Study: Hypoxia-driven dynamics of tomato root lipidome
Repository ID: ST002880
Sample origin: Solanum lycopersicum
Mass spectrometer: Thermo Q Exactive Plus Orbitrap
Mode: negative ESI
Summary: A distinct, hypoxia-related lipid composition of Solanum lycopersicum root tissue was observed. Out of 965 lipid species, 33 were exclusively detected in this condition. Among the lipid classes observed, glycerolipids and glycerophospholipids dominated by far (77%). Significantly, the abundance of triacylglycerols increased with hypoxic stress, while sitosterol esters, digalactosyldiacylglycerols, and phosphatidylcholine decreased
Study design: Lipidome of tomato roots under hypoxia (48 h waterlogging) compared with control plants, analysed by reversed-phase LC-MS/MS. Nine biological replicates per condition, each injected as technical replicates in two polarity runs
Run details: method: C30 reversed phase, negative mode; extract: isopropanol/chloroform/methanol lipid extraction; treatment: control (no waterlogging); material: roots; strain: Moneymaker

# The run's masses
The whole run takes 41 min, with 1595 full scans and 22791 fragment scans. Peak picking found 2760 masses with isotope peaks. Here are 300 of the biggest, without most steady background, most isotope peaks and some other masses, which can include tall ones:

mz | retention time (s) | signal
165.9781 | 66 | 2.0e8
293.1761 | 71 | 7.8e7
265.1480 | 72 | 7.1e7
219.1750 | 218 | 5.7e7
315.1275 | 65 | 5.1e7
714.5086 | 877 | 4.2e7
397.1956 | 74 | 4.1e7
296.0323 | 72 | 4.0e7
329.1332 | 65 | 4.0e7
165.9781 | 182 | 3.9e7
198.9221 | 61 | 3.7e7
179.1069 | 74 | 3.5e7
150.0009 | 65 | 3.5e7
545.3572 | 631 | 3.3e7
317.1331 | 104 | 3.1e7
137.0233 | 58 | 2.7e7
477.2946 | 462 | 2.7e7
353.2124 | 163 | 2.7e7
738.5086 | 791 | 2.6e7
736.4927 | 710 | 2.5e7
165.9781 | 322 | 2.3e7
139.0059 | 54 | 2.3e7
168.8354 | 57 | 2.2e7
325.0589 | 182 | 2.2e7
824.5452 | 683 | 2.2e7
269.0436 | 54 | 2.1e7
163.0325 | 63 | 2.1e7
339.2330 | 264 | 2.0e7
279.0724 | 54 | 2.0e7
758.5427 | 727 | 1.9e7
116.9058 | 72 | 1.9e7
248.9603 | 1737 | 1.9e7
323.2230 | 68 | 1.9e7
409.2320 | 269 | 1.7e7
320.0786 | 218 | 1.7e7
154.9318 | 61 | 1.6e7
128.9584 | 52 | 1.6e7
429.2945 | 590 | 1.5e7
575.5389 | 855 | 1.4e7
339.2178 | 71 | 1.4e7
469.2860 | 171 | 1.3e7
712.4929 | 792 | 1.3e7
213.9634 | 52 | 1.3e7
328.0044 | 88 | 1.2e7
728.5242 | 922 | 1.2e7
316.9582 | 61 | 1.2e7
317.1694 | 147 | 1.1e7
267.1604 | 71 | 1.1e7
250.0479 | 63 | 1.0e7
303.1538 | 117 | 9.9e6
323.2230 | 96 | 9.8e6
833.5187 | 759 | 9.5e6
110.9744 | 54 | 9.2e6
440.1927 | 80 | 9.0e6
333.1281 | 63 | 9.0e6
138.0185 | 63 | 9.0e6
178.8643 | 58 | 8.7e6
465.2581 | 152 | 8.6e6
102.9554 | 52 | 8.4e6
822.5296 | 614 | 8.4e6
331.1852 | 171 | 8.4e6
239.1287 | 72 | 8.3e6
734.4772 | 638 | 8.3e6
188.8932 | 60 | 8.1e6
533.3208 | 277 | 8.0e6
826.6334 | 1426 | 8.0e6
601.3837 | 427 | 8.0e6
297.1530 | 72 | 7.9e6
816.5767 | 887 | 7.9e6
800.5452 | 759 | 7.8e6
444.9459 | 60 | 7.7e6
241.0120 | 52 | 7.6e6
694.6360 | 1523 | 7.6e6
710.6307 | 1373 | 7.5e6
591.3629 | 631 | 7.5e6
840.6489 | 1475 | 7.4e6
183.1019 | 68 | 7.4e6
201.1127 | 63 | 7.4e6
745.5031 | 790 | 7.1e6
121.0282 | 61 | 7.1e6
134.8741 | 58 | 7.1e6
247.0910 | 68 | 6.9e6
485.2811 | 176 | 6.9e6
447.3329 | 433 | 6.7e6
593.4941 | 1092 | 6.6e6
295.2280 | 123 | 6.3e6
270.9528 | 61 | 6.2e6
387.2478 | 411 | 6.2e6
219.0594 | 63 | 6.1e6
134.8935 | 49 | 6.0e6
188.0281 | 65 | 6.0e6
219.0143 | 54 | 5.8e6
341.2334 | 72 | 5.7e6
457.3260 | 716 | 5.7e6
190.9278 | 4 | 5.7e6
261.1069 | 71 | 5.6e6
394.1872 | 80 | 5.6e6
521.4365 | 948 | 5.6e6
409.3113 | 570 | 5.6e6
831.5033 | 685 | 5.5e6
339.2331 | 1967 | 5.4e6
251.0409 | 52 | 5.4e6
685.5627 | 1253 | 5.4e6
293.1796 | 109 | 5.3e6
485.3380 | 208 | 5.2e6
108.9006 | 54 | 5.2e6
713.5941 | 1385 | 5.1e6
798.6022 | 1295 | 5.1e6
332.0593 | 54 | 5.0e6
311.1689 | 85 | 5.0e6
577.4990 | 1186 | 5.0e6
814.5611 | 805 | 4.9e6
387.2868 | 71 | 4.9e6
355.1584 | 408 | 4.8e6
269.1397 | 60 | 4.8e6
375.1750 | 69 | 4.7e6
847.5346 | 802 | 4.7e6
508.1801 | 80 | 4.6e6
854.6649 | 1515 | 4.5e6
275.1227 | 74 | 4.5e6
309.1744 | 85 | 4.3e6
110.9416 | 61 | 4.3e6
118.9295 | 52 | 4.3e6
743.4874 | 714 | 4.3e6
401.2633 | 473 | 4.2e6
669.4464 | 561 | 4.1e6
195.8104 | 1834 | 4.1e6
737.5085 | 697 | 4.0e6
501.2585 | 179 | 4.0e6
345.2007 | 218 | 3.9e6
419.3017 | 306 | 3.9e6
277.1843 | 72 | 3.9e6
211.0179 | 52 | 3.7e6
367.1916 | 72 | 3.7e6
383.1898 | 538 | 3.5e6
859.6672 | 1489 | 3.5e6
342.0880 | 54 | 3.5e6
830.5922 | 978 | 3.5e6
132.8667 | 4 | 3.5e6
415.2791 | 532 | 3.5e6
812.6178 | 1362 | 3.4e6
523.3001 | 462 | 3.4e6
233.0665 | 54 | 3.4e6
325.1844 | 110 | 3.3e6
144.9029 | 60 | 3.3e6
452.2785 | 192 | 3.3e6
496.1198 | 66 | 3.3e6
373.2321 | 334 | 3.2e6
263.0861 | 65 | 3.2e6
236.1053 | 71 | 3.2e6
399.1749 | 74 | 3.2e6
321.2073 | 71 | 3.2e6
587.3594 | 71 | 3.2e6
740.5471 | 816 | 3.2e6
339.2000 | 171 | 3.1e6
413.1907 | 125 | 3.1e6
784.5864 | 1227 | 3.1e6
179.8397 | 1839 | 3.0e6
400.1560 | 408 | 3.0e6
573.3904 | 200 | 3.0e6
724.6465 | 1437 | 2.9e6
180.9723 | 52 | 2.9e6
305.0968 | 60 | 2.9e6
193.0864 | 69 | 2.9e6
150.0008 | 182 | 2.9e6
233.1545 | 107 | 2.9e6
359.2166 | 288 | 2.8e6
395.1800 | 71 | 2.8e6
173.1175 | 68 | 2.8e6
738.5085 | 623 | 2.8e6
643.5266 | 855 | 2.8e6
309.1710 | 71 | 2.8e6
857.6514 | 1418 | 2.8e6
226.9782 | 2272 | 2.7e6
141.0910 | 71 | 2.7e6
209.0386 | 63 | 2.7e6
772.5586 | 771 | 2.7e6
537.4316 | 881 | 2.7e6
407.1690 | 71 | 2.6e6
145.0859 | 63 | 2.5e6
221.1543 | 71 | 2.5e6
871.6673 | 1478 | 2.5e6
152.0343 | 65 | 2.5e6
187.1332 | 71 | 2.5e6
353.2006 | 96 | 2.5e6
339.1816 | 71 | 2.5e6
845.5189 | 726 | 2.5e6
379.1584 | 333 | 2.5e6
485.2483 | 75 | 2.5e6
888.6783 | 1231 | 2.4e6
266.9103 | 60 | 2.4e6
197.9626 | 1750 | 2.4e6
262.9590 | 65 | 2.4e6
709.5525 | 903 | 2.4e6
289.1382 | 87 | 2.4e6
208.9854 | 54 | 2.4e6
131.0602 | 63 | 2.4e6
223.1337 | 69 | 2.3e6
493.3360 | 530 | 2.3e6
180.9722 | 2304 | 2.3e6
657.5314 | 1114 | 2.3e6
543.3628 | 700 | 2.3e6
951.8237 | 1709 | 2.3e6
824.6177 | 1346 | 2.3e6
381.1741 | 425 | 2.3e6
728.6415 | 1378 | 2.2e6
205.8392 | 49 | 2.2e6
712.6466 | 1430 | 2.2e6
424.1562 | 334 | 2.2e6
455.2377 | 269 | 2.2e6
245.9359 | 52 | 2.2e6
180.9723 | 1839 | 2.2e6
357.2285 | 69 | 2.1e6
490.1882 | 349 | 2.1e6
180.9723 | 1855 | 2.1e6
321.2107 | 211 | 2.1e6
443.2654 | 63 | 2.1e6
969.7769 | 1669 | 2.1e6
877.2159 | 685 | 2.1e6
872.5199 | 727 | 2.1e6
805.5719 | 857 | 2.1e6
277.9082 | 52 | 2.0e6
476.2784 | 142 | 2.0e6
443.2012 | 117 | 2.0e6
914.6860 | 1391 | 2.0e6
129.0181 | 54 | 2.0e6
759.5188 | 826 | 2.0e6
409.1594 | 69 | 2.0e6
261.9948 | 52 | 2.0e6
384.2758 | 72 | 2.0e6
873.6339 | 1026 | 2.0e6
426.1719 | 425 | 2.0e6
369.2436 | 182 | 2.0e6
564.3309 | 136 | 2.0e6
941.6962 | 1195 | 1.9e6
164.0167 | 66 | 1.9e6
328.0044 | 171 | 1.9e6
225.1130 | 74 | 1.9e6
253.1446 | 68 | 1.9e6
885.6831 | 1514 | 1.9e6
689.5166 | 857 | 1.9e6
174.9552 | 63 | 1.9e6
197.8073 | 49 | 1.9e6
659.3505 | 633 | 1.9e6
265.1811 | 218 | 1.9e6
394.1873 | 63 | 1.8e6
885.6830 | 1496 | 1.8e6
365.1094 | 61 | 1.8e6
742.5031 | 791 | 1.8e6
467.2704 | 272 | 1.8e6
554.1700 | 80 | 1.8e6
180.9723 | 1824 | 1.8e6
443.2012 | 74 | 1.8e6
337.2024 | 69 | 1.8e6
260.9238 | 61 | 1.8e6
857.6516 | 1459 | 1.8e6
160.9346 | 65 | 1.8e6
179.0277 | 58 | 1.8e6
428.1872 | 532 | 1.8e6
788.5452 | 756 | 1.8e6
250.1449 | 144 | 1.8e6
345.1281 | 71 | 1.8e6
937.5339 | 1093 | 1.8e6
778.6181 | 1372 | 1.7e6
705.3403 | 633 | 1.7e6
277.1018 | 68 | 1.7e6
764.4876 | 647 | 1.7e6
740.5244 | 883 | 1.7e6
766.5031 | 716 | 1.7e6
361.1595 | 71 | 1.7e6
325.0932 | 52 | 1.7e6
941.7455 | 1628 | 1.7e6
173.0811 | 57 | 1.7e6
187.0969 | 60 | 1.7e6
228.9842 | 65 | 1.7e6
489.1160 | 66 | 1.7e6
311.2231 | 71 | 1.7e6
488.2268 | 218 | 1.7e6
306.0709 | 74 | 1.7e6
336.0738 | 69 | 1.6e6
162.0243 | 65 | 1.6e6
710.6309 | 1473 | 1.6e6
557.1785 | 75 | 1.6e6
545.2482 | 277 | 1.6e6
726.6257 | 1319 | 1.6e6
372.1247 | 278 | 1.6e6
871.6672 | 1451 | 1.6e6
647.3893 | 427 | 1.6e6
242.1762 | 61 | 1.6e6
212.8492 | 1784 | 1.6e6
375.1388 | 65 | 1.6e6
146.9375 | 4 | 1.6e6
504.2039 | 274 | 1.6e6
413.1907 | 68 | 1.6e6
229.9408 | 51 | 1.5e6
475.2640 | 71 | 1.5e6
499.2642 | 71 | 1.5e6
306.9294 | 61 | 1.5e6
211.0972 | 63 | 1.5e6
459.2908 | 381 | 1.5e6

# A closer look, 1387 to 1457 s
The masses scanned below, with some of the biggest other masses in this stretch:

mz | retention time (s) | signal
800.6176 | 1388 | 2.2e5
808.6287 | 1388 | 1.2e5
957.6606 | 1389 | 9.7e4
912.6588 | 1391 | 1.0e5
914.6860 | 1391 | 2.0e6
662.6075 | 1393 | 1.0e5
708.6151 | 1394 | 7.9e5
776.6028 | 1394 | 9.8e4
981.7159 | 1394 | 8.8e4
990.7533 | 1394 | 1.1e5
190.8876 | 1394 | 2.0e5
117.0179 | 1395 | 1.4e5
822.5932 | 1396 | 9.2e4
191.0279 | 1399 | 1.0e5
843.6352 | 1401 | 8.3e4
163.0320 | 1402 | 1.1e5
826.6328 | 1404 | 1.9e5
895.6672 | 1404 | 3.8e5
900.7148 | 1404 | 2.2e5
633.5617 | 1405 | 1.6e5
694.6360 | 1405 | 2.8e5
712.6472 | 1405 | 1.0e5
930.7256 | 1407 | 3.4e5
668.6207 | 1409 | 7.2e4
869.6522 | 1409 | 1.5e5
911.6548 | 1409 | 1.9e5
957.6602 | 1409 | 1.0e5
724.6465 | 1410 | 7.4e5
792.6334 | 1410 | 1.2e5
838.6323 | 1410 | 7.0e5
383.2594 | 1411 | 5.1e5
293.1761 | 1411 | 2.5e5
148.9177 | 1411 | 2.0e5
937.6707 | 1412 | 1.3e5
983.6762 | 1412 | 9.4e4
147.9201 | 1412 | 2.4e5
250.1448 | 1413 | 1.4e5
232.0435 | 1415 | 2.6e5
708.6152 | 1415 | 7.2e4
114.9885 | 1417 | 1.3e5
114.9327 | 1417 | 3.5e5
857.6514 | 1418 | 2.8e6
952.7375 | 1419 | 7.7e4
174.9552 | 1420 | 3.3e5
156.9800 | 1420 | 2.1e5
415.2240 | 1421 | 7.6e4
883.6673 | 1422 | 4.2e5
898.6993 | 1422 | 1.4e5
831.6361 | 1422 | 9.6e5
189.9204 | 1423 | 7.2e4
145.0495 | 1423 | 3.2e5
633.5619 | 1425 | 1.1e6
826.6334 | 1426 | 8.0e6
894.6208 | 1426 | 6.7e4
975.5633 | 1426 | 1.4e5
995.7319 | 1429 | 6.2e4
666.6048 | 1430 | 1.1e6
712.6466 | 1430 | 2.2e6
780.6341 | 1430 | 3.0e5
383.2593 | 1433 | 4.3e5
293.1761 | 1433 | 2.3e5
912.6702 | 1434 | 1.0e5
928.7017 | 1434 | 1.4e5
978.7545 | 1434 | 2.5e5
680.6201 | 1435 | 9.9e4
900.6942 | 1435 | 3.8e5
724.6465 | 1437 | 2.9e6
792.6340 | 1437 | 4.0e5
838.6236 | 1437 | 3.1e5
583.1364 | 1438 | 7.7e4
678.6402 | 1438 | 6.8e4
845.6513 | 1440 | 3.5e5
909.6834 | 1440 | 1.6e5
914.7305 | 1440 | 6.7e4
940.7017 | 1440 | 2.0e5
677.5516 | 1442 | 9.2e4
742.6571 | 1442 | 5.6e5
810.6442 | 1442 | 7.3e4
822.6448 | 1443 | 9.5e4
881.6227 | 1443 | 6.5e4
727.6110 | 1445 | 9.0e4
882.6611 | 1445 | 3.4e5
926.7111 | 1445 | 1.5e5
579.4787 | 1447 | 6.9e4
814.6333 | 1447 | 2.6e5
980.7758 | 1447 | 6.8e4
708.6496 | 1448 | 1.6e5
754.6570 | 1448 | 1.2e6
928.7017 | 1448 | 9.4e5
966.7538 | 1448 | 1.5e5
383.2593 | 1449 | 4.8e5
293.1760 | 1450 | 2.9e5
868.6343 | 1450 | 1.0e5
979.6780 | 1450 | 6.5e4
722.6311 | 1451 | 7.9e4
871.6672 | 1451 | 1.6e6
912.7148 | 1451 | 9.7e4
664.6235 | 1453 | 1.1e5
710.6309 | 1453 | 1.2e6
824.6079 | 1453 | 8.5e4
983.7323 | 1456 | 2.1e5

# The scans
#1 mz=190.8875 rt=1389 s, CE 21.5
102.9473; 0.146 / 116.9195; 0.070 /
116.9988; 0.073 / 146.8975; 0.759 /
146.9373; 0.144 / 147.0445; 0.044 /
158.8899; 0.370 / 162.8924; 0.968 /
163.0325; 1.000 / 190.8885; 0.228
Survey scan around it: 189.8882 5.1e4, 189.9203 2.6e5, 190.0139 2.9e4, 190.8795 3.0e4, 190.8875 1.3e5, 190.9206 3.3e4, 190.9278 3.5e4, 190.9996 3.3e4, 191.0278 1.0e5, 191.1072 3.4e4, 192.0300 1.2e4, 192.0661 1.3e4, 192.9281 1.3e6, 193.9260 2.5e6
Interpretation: Reads as inorganic or metal-containing ion. Estimated probability 0.80. The spectrum may be mixed.

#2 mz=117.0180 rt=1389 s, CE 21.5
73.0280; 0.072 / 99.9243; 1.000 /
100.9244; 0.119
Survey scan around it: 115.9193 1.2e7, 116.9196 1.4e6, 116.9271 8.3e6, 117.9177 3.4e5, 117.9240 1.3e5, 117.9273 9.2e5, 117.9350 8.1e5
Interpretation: Reads as inorganic or metal-containing ion. Estimated probability 0.80. The spectrum may be mixed.

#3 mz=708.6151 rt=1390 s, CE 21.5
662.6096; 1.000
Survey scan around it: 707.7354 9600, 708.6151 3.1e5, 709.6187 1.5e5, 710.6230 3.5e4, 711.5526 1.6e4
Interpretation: The ion is C43H82NO6-. Estimated probability 0.98.
Assigned peaks:
  662.6096 C42H80NO4- (CH2O2 lost)

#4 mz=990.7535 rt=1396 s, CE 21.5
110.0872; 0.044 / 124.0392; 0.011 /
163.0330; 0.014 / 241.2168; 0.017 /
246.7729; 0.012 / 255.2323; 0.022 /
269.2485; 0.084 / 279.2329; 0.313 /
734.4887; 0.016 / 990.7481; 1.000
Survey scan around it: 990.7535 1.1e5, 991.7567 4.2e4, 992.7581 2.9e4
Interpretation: Likely formula C58H106NO9P ([M-H]-, ion C58H105NO9P-). Estimated probability 0.82. Class: Glycerophospholipids.
Assigned peaks:
  241.2168 C15H29O2-
  255.2323 C16H31O2-
  269.2485 C17H33O2-
  279.2329 C18H31O2-
  990.7481 C58H105NO9P- precursor

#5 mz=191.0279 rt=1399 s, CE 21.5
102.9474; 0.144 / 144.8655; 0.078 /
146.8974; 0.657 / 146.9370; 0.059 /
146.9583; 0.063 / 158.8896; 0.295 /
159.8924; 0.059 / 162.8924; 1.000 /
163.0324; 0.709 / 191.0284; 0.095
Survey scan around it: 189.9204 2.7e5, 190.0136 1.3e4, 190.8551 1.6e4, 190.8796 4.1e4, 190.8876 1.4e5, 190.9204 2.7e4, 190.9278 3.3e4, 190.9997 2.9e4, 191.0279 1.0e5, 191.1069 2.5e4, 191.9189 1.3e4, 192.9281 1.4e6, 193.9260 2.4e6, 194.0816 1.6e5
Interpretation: Reads as inorganic or metal-containing ion. Estimated probability 0.80. The spectrum may be mixed.

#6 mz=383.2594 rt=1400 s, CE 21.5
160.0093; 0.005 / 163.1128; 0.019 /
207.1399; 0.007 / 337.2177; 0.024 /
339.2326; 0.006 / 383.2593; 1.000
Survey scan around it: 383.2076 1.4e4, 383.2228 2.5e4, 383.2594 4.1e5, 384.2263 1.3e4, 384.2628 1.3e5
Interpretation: Likely formula C25H36O3 ([M-H]-, ion C25H35O3-). Estimated probability 1.00.
Assigned peaks:
  163.1128 C11H15O-
  207.1399 C13H19O2-
  337.2177 C23H29O2- (C2H6O lost)
  339.2326 C23H31O2- (C2H4O lost)
  383.2593 C25H35O3- precursor

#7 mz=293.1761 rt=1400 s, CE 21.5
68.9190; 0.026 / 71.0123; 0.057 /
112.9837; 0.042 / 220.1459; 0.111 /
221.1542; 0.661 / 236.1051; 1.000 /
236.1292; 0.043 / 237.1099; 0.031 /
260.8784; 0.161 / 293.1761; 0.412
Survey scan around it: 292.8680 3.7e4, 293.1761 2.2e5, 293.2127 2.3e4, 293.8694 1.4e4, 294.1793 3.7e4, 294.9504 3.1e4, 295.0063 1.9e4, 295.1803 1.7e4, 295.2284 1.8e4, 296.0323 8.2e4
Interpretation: Likely formula C17H26O4 ([M-H]-, ion C17H25O4-). Estimated probability 0.99.
Ranked candidates for C17H26O4 [M-H]-:
  CC(C)(C)C1=CC(O)(CCC(=O)O)C=C(C(C)(C)C)C1=O: 0.37
  CCOC(=O)C1=CC(O)(C(C)(C)C)C(=O)C(C(C)(C)C)=C1: 0.04
  (3,5-ditert-butyl-4-hydroxyphenyl) 3-hydroxypropanoate, CC(C)(C)c1cc(OC(=O)CCO)cc(C(C)(C)C)c1O: 0.04
  other: 0.55
Assigned peaks:
  220.1459 C14H20O2-•
  221.1542 C14H21O2- (C3H4O2 lost)
  236.1051 C13H16O4-•
  293.1761 C17H25O4- precursor

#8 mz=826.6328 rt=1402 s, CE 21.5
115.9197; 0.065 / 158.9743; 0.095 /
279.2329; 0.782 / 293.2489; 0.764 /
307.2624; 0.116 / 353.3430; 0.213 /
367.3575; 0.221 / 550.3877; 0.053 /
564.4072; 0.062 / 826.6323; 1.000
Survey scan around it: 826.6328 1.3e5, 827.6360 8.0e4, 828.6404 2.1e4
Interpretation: Lipid PE 42:2 (C47H90NO8P, [M-H]-); chains and positions are not fixed. Estimated probability 0.97.
Assigned peaks:
  279.2329 C18H31O2-
  293.2489 C19H33O2-
  353.3430 C23H45O2-
  367.3575 C24H47O2-
  550.3877 C28H57NO7P-
  826.6323 C47H89NO8P- precursor

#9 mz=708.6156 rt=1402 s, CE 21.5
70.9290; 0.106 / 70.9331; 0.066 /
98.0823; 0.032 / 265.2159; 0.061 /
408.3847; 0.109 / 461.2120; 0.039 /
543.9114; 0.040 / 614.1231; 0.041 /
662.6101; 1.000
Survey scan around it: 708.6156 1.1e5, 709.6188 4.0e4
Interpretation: The ion is C43H82NO6-. Estimated probability 0.92.
Assigned peaks:
  408.3847 C26H50NO2-
  662.6101 C42H80NO4- (CH2O2 lost)

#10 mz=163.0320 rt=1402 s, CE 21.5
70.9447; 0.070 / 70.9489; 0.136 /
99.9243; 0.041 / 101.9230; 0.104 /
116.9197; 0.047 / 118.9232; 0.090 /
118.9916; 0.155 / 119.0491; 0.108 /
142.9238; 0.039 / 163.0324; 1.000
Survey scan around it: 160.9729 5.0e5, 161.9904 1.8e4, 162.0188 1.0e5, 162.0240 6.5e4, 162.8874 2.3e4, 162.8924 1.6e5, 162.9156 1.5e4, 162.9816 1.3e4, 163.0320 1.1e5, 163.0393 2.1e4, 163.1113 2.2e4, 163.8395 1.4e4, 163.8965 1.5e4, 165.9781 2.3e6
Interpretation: Reads as inorganic or metal-containing ion. Estimated probability 0.65. The spectrum may be mixed.

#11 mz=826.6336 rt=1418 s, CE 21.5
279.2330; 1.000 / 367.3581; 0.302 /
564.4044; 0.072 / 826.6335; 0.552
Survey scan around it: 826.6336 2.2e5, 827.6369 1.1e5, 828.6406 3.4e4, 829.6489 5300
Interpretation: phosphatidylethanolamine; PE 18:2_24:0; C47H90NO8P; [M-H]-.
Assigned peaks:
  279.2330 C18H31O2-
  367.3581 C24H47O2-
  564.4044 C29H59NO7P-
  826.6335 C47H89NO8P- precursor

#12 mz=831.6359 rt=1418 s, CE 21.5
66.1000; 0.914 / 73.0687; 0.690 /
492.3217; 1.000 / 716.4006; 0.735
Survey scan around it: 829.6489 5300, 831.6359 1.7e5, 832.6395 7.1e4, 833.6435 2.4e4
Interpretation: Best ion formula, uncertain: C50H87O9-. This scan alone may not settle the call. Much of the strong signal is not assigned to this ion.

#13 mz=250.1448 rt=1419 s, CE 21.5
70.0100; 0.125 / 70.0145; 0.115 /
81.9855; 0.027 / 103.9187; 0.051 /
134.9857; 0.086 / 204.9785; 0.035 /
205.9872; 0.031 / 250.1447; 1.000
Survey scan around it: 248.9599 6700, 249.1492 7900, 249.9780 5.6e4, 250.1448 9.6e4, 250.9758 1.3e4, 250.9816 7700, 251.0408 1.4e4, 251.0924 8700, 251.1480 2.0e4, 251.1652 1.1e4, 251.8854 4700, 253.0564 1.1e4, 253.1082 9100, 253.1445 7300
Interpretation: Reads as inorganic or metal-containing ion. This scan alone may not settle the call. Estimated probability 0.78.

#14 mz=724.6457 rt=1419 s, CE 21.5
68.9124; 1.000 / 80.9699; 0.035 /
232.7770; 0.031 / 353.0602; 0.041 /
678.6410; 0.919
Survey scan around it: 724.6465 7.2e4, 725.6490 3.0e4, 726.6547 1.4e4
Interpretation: Best ion formula, uncertain: C44H86NO6-. Much of the strong signal is not assigned to this ion.

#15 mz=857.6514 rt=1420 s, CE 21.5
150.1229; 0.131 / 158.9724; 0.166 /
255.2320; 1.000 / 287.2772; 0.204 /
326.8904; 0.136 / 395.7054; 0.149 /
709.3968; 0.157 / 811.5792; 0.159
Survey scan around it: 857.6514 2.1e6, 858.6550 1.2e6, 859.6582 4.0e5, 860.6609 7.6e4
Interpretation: [M+HCOO]- of C51H88O7; a weak lead is 16:0-Glc-Stigmasterol, CCCCCCCCCCCCCCCC(=O)OCC1OC(OC2CCC3(C)C(=CCC4C3CCC3(C)C(C(C)C=CC(CC)C(C)C)CCC43)C2)C(O)C(O)C1O or something close to it.

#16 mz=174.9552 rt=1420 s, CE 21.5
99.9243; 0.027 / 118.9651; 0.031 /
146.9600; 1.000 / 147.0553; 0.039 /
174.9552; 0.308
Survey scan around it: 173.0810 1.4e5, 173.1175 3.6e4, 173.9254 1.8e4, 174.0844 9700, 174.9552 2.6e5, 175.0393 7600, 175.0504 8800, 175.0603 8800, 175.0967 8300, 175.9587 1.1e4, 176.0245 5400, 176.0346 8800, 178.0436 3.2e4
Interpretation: Reads as inorganic or metal-containing ion. Estimated probability 0.80.

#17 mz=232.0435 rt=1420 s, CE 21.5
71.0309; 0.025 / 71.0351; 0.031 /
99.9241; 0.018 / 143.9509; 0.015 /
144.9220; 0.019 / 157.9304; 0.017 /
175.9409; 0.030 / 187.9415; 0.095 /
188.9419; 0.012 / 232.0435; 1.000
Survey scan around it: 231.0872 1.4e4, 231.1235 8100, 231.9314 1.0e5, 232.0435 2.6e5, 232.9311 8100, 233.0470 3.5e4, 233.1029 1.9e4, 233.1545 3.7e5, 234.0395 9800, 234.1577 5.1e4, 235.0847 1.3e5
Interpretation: Reads as inorganic or metal-containing ion. Estimated probability 0.80.

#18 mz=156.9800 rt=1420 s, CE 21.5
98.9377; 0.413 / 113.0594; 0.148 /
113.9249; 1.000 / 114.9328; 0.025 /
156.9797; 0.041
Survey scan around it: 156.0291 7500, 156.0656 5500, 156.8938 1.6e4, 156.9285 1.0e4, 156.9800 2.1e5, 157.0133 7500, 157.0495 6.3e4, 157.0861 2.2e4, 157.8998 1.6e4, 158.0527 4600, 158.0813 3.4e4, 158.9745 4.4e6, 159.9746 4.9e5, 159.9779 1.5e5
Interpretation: Reads as inorganic or metal-containing ion. Estimated probability 0.80.

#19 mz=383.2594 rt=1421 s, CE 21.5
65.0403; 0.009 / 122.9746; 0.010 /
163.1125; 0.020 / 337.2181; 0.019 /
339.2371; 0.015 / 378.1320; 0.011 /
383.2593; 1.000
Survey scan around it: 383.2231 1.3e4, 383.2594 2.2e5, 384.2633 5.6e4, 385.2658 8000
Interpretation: Best ion formula, uncertain: C25H35O3-. Estimated probability 0.82.
Ranked candidates for C25H36O3 [M-H]-:
  CCOC(c1cc(C)cc(C(C)(C)C)c1O)c1cc(C)cc(C(C)(C)C)c1O: 0.12
  other: 0.88
Assigned peaks:
  65.0403 C5H5-
  163.1125 C11H15O-
  337.2181 C23H29O2- (C2H6O lost)
  383.2593 C25H35O3- precursor

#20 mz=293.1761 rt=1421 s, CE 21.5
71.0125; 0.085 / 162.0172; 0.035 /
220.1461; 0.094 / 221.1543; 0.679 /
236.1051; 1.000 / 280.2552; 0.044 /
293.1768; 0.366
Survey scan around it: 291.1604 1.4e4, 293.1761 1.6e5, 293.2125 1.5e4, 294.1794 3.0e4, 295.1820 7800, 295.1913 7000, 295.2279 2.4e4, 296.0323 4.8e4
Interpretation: Likely formula C17H26O4 ([M-H]-, ion C17H25O4-). Estimated probability 0.99.
Ranked candidates for C17H26O4 [M-H]-:
  CC(C)(C)C1=CC(O)(CCC(=O)O)C=C(C(C)(C)C)C1=O: 0.37
  CCOC(=O)C1=CC(O)(C(C)(C)C)C(=O)C(C(C)(C)C)=C1: 0.04
  (3,5-ditert-butyl-4-hydroxyphenyl) 3-hydroxypropanoate, CC(C)(C)c1cc(OC(=O)CCO)cc(C(C)(C)C)c1O: 0.04
  other: 0.55
Assigned peaks:
  221.1543 C14H21O2- (C3H4O2 lost)
  236.1051 C13H16O4-•
  293.1768 C17H25O4- precursor

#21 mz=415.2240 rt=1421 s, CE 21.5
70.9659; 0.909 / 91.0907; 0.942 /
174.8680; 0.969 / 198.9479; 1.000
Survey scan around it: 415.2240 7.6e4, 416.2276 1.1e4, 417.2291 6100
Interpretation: Best ion formula, uncertain: C23H31N2O5-. This scan alone may not settle the call. Much of the strong signal is not assigned to this ion.

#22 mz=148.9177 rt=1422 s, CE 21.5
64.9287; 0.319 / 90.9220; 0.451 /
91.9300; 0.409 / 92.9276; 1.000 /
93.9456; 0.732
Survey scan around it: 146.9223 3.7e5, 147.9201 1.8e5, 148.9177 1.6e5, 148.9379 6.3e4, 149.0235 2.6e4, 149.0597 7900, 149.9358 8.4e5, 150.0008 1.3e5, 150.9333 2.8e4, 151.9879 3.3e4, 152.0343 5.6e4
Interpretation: Reads as inorganic or metal-containing ion. Estimated probability 0.80.

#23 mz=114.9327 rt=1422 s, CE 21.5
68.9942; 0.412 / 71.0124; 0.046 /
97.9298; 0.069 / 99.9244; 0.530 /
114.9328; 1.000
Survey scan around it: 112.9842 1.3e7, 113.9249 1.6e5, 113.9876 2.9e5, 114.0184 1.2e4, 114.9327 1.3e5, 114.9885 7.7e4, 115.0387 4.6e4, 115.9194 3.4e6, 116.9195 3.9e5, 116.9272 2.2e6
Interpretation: Reads as inorganic or metal-containing ion. This scan alone may not settle the call. Estimated probability 0.78. The spectrum may be mixed.

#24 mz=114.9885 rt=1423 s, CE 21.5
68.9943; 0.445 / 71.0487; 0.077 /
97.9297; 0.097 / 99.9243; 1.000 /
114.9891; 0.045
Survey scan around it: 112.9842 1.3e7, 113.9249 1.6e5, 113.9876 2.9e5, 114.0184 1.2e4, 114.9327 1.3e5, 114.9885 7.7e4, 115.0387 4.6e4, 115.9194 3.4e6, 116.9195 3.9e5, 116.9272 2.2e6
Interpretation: Reads as inorganic or metal-containing ion. This scan alone may not settle the call. Estimated probability 0.78. The spectrum may be mixed.

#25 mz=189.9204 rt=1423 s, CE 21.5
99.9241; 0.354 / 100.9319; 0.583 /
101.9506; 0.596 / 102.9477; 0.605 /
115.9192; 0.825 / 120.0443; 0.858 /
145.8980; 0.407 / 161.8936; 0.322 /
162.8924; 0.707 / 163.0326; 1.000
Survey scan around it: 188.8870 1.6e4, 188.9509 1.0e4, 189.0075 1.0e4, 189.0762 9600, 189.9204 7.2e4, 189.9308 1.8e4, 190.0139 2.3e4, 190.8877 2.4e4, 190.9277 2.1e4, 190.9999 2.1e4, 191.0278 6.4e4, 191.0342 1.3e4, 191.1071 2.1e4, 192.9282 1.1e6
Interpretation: Reads as inorganic or metal-containing ion. This scan alone may not settle the call. Estimated probability 0.78.

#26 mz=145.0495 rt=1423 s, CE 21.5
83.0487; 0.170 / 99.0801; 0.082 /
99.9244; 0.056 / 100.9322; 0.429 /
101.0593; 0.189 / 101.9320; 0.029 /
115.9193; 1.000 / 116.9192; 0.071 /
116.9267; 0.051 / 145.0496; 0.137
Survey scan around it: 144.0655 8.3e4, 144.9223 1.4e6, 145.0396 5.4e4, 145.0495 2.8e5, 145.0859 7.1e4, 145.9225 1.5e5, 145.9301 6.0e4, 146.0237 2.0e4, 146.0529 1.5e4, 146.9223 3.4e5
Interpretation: Reads as inorganic or metal-containing ion. Estimated probability 0.80. The spectrum may be mixed.

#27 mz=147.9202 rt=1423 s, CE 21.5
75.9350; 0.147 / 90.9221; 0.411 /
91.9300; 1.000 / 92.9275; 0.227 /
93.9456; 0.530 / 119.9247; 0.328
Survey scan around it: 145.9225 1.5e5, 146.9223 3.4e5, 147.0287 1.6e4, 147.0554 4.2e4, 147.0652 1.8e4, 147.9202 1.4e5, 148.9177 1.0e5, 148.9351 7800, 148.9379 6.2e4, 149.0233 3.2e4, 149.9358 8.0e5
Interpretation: Reads as inorganic or metal-containing ion. Estimated probability 0.80.

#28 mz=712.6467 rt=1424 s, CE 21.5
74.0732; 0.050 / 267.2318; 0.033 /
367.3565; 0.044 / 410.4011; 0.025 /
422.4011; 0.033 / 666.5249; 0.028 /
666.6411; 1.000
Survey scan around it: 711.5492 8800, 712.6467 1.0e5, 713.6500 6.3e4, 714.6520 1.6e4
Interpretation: The ion is C43H86NO6-. Estimated probability 1.00.
Assigned peaks:
  666.6411 C42H84NO4- (CH2O2 lost)

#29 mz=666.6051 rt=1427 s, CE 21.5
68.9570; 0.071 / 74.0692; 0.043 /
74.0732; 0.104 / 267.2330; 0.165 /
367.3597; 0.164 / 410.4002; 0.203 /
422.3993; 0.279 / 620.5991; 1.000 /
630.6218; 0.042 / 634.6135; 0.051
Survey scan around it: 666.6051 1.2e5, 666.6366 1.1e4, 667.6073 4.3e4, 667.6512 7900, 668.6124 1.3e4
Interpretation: The ion is C41H80NO5-. Estimated probability 0.97.
Assigned peaks:
  267.2330 C17H31O2-
  410.4002 C26H52NO2-
  422.3993 C27H52NO2-
  620.5991 C40H78NO3- (CH2O2 lost)

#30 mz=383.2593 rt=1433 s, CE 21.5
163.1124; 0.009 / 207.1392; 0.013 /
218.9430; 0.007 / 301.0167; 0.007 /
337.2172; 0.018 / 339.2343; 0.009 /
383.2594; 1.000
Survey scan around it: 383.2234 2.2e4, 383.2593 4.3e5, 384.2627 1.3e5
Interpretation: Likely formula C25H36O3 ([M-H]-, ion C25H35O3-). Estimated probability 0.97.
Assigned peaks:
  163.1124 C11H15O-
  207.1392 C13H19O2-
  337.2172 C23H29O2- (C2H6O lost)
  383.2594 C25H35O3- precursor

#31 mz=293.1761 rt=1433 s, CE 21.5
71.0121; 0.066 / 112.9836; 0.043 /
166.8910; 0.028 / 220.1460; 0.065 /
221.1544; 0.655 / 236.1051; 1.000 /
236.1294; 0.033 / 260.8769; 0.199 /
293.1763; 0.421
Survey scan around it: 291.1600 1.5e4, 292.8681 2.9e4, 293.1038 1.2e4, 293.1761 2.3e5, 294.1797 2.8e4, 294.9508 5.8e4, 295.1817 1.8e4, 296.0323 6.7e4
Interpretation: Likely formula C17H26O4 ([M-H]-, ion C17H25O4-). Estimated probability 0.99.
Ranked candidates for C17H26O4 [M-H]-:
  CC(C)(C)C1=CC(O)(CCC(=O)O)C=C(C(C)(C)C)C1=O: 0.37
  CCOC(=O)C1=CC(O)(C(C)(C)C)C(=O)C(C(C)(C)C)=C1: 0.04
  (3,5-ditert-butyl-4-hydroxyphenyl) 3-hydroxypropanoate, CC(C)(C)c1cc(OC(=O)CCO)cc(C(C)(C)C)c1O: 0.04
  other: 0.55
Assigned peaks:
  221.1544 C14H21O2- (C3H4O2 lost)
  236.1051 C13H16O4-•
  293.1763 C17H25O4- precursor

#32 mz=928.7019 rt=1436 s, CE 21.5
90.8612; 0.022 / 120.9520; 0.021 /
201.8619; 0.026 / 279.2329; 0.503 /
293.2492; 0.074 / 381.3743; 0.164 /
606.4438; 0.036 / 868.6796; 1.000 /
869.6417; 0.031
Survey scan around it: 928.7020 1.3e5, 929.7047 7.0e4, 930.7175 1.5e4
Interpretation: Level 3: PC 18:2_25:0 | C51H98NO8P | [M+HCOO]-.
Assigned peaks:
  279.2329 C18H31O2-
  293.2492 C19H33O2-
  381.3743 C25H49O2-
  868.6796 C50H95NO8P- (C2H4O2 lost)

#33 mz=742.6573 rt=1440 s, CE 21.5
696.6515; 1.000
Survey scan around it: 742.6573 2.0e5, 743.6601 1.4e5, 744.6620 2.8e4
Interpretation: The ion is C44H88NO7-. Estimated probability 0.99. Class: Sphingolipids.
Assigned peaks:
  696.6515 C43H86NO5- (CH2O2 lost)

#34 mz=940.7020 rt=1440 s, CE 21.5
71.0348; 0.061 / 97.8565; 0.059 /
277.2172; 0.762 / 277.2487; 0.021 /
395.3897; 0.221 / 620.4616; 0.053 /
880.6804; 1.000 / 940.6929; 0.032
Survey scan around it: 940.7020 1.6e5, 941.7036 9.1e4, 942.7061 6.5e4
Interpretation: Level 3: PC 18:3_26:0 | C52H98NO8P | [M+HCOO]-.
Assigned peaks:
  277.2172 C18H29O2-
  395.3897 C26H51O2-
  880.6804 C51H95NO8P- (C2H4O2 lost)
  940.6929 C53H99NO10P- precursor

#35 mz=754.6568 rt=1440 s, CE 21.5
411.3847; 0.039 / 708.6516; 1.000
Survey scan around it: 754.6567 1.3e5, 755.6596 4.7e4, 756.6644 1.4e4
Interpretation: The ion is C45H88NO7-. Estimated probability 1.00. Class: Sphingolipids.
Assigned peaks:
  708.6516 C44H86NO5- (CH2O2 lost)

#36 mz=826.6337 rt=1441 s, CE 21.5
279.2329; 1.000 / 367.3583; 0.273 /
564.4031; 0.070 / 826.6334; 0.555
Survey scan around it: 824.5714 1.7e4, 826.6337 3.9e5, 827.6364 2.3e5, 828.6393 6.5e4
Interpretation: [M-H]- of PE 18:2_24:0, C47H90NO8P (rule-based lipid annotation).
Assigned peaks:
  279.2329 C18H31O2-
  367.3583 C24H47O2-
  564.4031 C29H59NO7P-
  826.6334 C47H89NO8P- precursor

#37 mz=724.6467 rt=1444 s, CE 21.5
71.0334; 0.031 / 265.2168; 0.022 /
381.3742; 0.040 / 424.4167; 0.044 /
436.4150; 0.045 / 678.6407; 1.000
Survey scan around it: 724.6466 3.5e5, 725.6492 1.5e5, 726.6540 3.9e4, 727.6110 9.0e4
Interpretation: The ion is C44H86NO6-. Estimated probability 1.00. Class: Sphingolipids.
Assigned peaks:
  424.4167 C27H54NO2-
  436.4150 C28H54NO2-
  678.6407 C43H84NO4- (CH2O2 lost)

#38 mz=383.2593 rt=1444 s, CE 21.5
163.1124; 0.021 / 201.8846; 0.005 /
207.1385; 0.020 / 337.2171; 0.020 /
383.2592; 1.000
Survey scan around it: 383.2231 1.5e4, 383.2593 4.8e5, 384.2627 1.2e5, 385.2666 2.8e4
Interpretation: The ion is C25H35O3-. Estimated probability 0.98.
Assigned peaks:
  163.1124 C11H15O-
  207.1385 C13H19O2-
  337.2171 C23H29O2- (C2H6O lost)
  383.2592 C25H35O3- precursor

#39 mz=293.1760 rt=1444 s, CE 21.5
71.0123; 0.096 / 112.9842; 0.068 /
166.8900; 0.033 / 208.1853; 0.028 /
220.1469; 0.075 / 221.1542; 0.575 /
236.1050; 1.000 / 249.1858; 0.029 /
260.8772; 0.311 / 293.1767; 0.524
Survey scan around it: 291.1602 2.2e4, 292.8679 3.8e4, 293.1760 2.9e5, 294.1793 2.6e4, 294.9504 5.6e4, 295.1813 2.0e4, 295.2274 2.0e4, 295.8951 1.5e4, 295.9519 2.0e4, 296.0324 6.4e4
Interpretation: Likely formula C17H26O4 ([M-H]-, ion C17H25O4-). Estimated probability 0.99.
Ranked candidates for C17H26O4 [M-H]-:
  CC(C)(C)C1=CC(O)(CCC(=O)O)C=C(C(C)(C)C)C1=O: 0.37
  CCOC(=O)C1=CC(O)(C(C)(C)C)C(=O)C(C(C)(C)C)=C1: 0.04
  (3,5-ditert-butyl-4-hydroxyphenyl) 3-hydroxypropanoate, CC(C)(C)c1cc(OC(=O)CCO)cc(C(C)(C)C)c1O: 0.04
  other: 0.55
Assigned peaks:
  221.1542 C14H21O2- (C3H4O2 lost)
  236.1050 C13H16O4-•
  293.1767 C17H25O4- precursor

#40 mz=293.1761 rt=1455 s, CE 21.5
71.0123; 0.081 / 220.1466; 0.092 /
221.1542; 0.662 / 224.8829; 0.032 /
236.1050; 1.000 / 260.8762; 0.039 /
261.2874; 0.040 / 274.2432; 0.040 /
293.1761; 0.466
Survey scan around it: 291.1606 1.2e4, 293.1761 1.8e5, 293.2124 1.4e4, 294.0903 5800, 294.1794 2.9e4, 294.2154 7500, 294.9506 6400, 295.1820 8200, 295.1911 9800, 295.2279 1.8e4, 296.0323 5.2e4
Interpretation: The ion is C17H25O4-. Estimated probability 1.00.
Assigned peaks:
  221.1542 C14H21O2- (C3H4O2 lost)
  236.1050 C13H16O4-•
  293.1761 C17H25O4- precursor

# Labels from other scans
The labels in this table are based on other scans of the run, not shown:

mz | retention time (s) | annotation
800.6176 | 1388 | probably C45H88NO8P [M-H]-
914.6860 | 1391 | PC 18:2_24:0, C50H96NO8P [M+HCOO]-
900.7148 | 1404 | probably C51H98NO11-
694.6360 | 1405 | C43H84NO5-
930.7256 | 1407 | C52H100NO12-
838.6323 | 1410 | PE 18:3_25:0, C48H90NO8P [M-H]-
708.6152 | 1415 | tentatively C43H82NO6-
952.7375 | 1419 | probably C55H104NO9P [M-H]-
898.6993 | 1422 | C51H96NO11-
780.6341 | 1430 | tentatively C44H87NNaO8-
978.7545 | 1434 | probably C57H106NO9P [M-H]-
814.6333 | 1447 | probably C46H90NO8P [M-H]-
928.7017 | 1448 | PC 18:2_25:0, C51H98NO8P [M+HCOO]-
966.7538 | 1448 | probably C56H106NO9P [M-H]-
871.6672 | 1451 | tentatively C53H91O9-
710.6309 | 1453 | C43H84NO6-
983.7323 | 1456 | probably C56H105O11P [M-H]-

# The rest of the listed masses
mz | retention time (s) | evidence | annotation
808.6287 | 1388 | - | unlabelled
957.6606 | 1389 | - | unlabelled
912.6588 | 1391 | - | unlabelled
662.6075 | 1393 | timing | probably [M-H]- of the molecule that gives 708.6151 (C42H81NO4)
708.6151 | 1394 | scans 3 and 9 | C43H82NO6-, which with 662.6075 and 776.6028 fits [M+HCOO]- of C42H81NO4
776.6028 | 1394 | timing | probably [M+HCOO+HCOONa]- of the molecule that gives 708.6151 (C42H81NO4)
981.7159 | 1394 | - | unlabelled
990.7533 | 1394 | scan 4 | probably C58H106NO9P [M-H]-
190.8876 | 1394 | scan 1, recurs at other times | probably an inorganic or metal-containing ion (perhaps background, or a peak's tail)
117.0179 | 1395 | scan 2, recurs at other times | probably an inorganic or metal-containing ion (perhaps background, or a peak's tail)
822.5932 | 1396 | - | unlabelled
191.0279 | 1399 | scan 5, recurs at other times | probably an inorganic or metal-containing ion (perhaps background, or a peak's tail)
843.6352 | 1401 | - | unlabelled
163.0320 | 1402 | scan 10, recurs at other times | probably an inorganic or metal-containing ion (perhaps background, or a peak's tail)
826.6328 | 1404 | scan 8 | PE 42:2, C47H90NO8P [M-H]-
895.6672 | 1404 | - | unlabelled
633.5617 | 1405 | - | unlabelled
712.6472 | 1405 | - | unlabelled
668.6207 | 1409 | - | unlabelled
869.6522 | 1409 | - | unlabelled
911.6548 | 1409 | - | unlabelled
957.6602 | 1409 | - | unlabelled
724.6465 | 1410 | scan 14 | tentatively C44H86NO6- (the spectrum may be mixed)
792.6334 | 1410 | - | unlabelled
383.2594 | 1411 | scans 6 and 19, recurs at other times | probably C25H36O3 [M-H]- (perhaps background, or a peak's tail)
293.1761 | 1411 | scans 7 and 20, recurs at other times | probably C17H26O4 [M-H]- (perhaps background, or a peak's tail)
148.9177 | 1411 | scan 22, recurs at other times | probably an inorganic or metal-containing ion (perhaps background, or a peak's tail)
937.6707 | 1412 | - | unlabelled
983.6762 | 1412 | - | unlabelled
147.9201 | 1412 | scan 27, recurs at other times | probably an inorganic or metal-containing ion (perhaps background, or a peak's tail)
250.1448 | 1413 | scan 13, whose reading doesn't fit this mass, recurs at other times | unlabelled (perhaps background, or a peak's tail)
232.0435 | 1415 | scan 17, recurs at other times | probably an inorganic or metal-containing ion (perhaps background, or a peak's tail)
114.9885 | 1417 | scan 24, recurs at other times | probably an inorganic or metal-containing ion (perhaps background, or a peak's tail)
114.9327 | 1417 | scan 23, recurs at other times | probably an inorganic or metal-containing ion (perhaps background, or a peak's tail)
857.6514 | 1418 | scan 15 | tentatively 16:0-Glc-Stigmasterol or an isomer, C51H88O7 [M+HCOO]-
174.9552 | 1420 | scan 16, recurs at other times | probably an inorganic or metal-containing ion (perhaps background, or a peak's tail)
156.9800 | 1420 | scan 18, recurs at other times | probably an inorganic or metal-containing ion (perhaps background, or a peak's tail)
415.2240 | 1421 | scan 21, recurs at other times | tentatively C23H31N2O5- (the spectrum may be mixed) (perhaps background, or a peak's tail)
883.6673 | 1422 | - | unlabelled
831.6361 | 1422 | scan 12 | tentatively C50H87O9- (the spectrum may be mixed)
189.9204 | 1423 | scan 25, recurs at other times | probably an inorganic or metal-containing ion (perhaps background, or a peak's tail)
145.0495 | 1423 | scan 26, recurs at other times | probably an inorganic or metal-containing ion (perhaps background, or a peak's tail)
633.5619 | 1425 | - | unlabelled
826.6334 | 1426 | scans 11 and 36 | PE 18:2_24:0, C47H90NO8P [M-H]-
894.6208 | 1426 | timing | probably [M-H+HCOONa]- of the molecule that gives 826.6334 (PE 18:2_24:0)
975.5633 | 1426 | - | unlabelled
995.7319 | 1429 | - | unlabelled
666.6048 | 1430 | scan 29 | C41H80NO5-
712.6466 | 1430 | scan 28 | C43H86NO6-
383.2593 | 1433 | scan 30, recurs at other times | probably C25H36O3 [M-H]- (perhaps background, or a peak's tail)
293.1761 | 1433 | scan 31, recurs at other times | probably C17H26O4 [M-H]- (perhaps background, or a peak's tail)
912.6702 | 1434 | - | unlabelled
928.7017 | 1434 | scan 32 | PC 18:2_25:0, C51H98NO8P [M+HCOO]-
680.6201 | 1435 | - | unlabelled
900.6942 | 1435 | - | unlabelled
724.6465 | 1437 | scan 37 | C44H86NO6-, which with 678.6402 and 792.6340 fits [M+HCOO]- of C43H85NO4
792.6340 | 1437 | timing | probably [M+HCOO+HCOONa]- of the molecule that gives 724.6465 (C43H85NO4)
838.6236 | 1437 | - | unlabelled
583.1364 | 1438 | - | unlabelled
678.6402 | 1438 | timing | probably [M-H]- of the molecule that gives 724.6465 (C43H85NO4)
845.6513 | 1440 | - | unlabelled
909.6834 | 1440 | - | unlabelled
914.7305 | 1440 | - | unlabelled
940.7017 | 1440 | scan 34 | PC 18:3_26:0, C52H98NO8P [M+HCOO]-
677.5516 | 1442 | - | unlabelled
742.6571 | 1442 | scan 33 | C44H88NO7-
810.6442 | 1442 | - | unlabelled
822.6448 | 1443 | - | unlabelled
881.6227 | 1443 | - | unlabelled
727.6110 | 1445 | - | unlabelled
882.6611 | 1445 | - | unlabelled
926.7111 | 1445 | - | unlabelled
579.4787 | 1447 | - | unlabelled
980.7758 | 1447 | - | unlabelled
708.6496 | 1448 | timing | probably an in-source fragment of the molecule that gives 754.6570 (C45H88NO7-)
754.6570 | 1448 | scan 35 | C45H88NO7-
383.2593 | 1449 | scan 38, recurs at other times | C25H35O3- (perhaps background, or a peak's tail)
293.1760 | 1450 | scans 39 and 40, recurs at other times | probably C17H26O4 [M-H]- (perhaps background, or a peak's tail)
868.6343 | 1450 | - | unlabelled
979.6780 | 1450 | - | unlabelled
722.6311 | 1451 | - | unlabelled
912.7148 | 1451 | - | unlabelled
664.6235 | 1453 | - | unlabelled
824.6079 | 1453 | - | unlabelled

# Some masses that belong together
- At 1394 s, 3 masses probably come from one molecule, C42H81NO4: 708.6151 [M+HCOO]-, 662.6075 [M-H]- and 776.6028 [M+HCOO+HCOONa]-.
- At 1426 s, 2 masses probably come from one molecule, PE 18:2_24:0 (C47H90NO8P): 826.6334 [M-H]- and 894.6208 [M-H+HCOONa]-.
- At 1437 s, 3 masses probably come from one molecule, C43H85NO4: 724.6465 [M+HCOO]-, 678.6402 [M-H]- and 792.6340 [M+HCOO+HCOONa]-.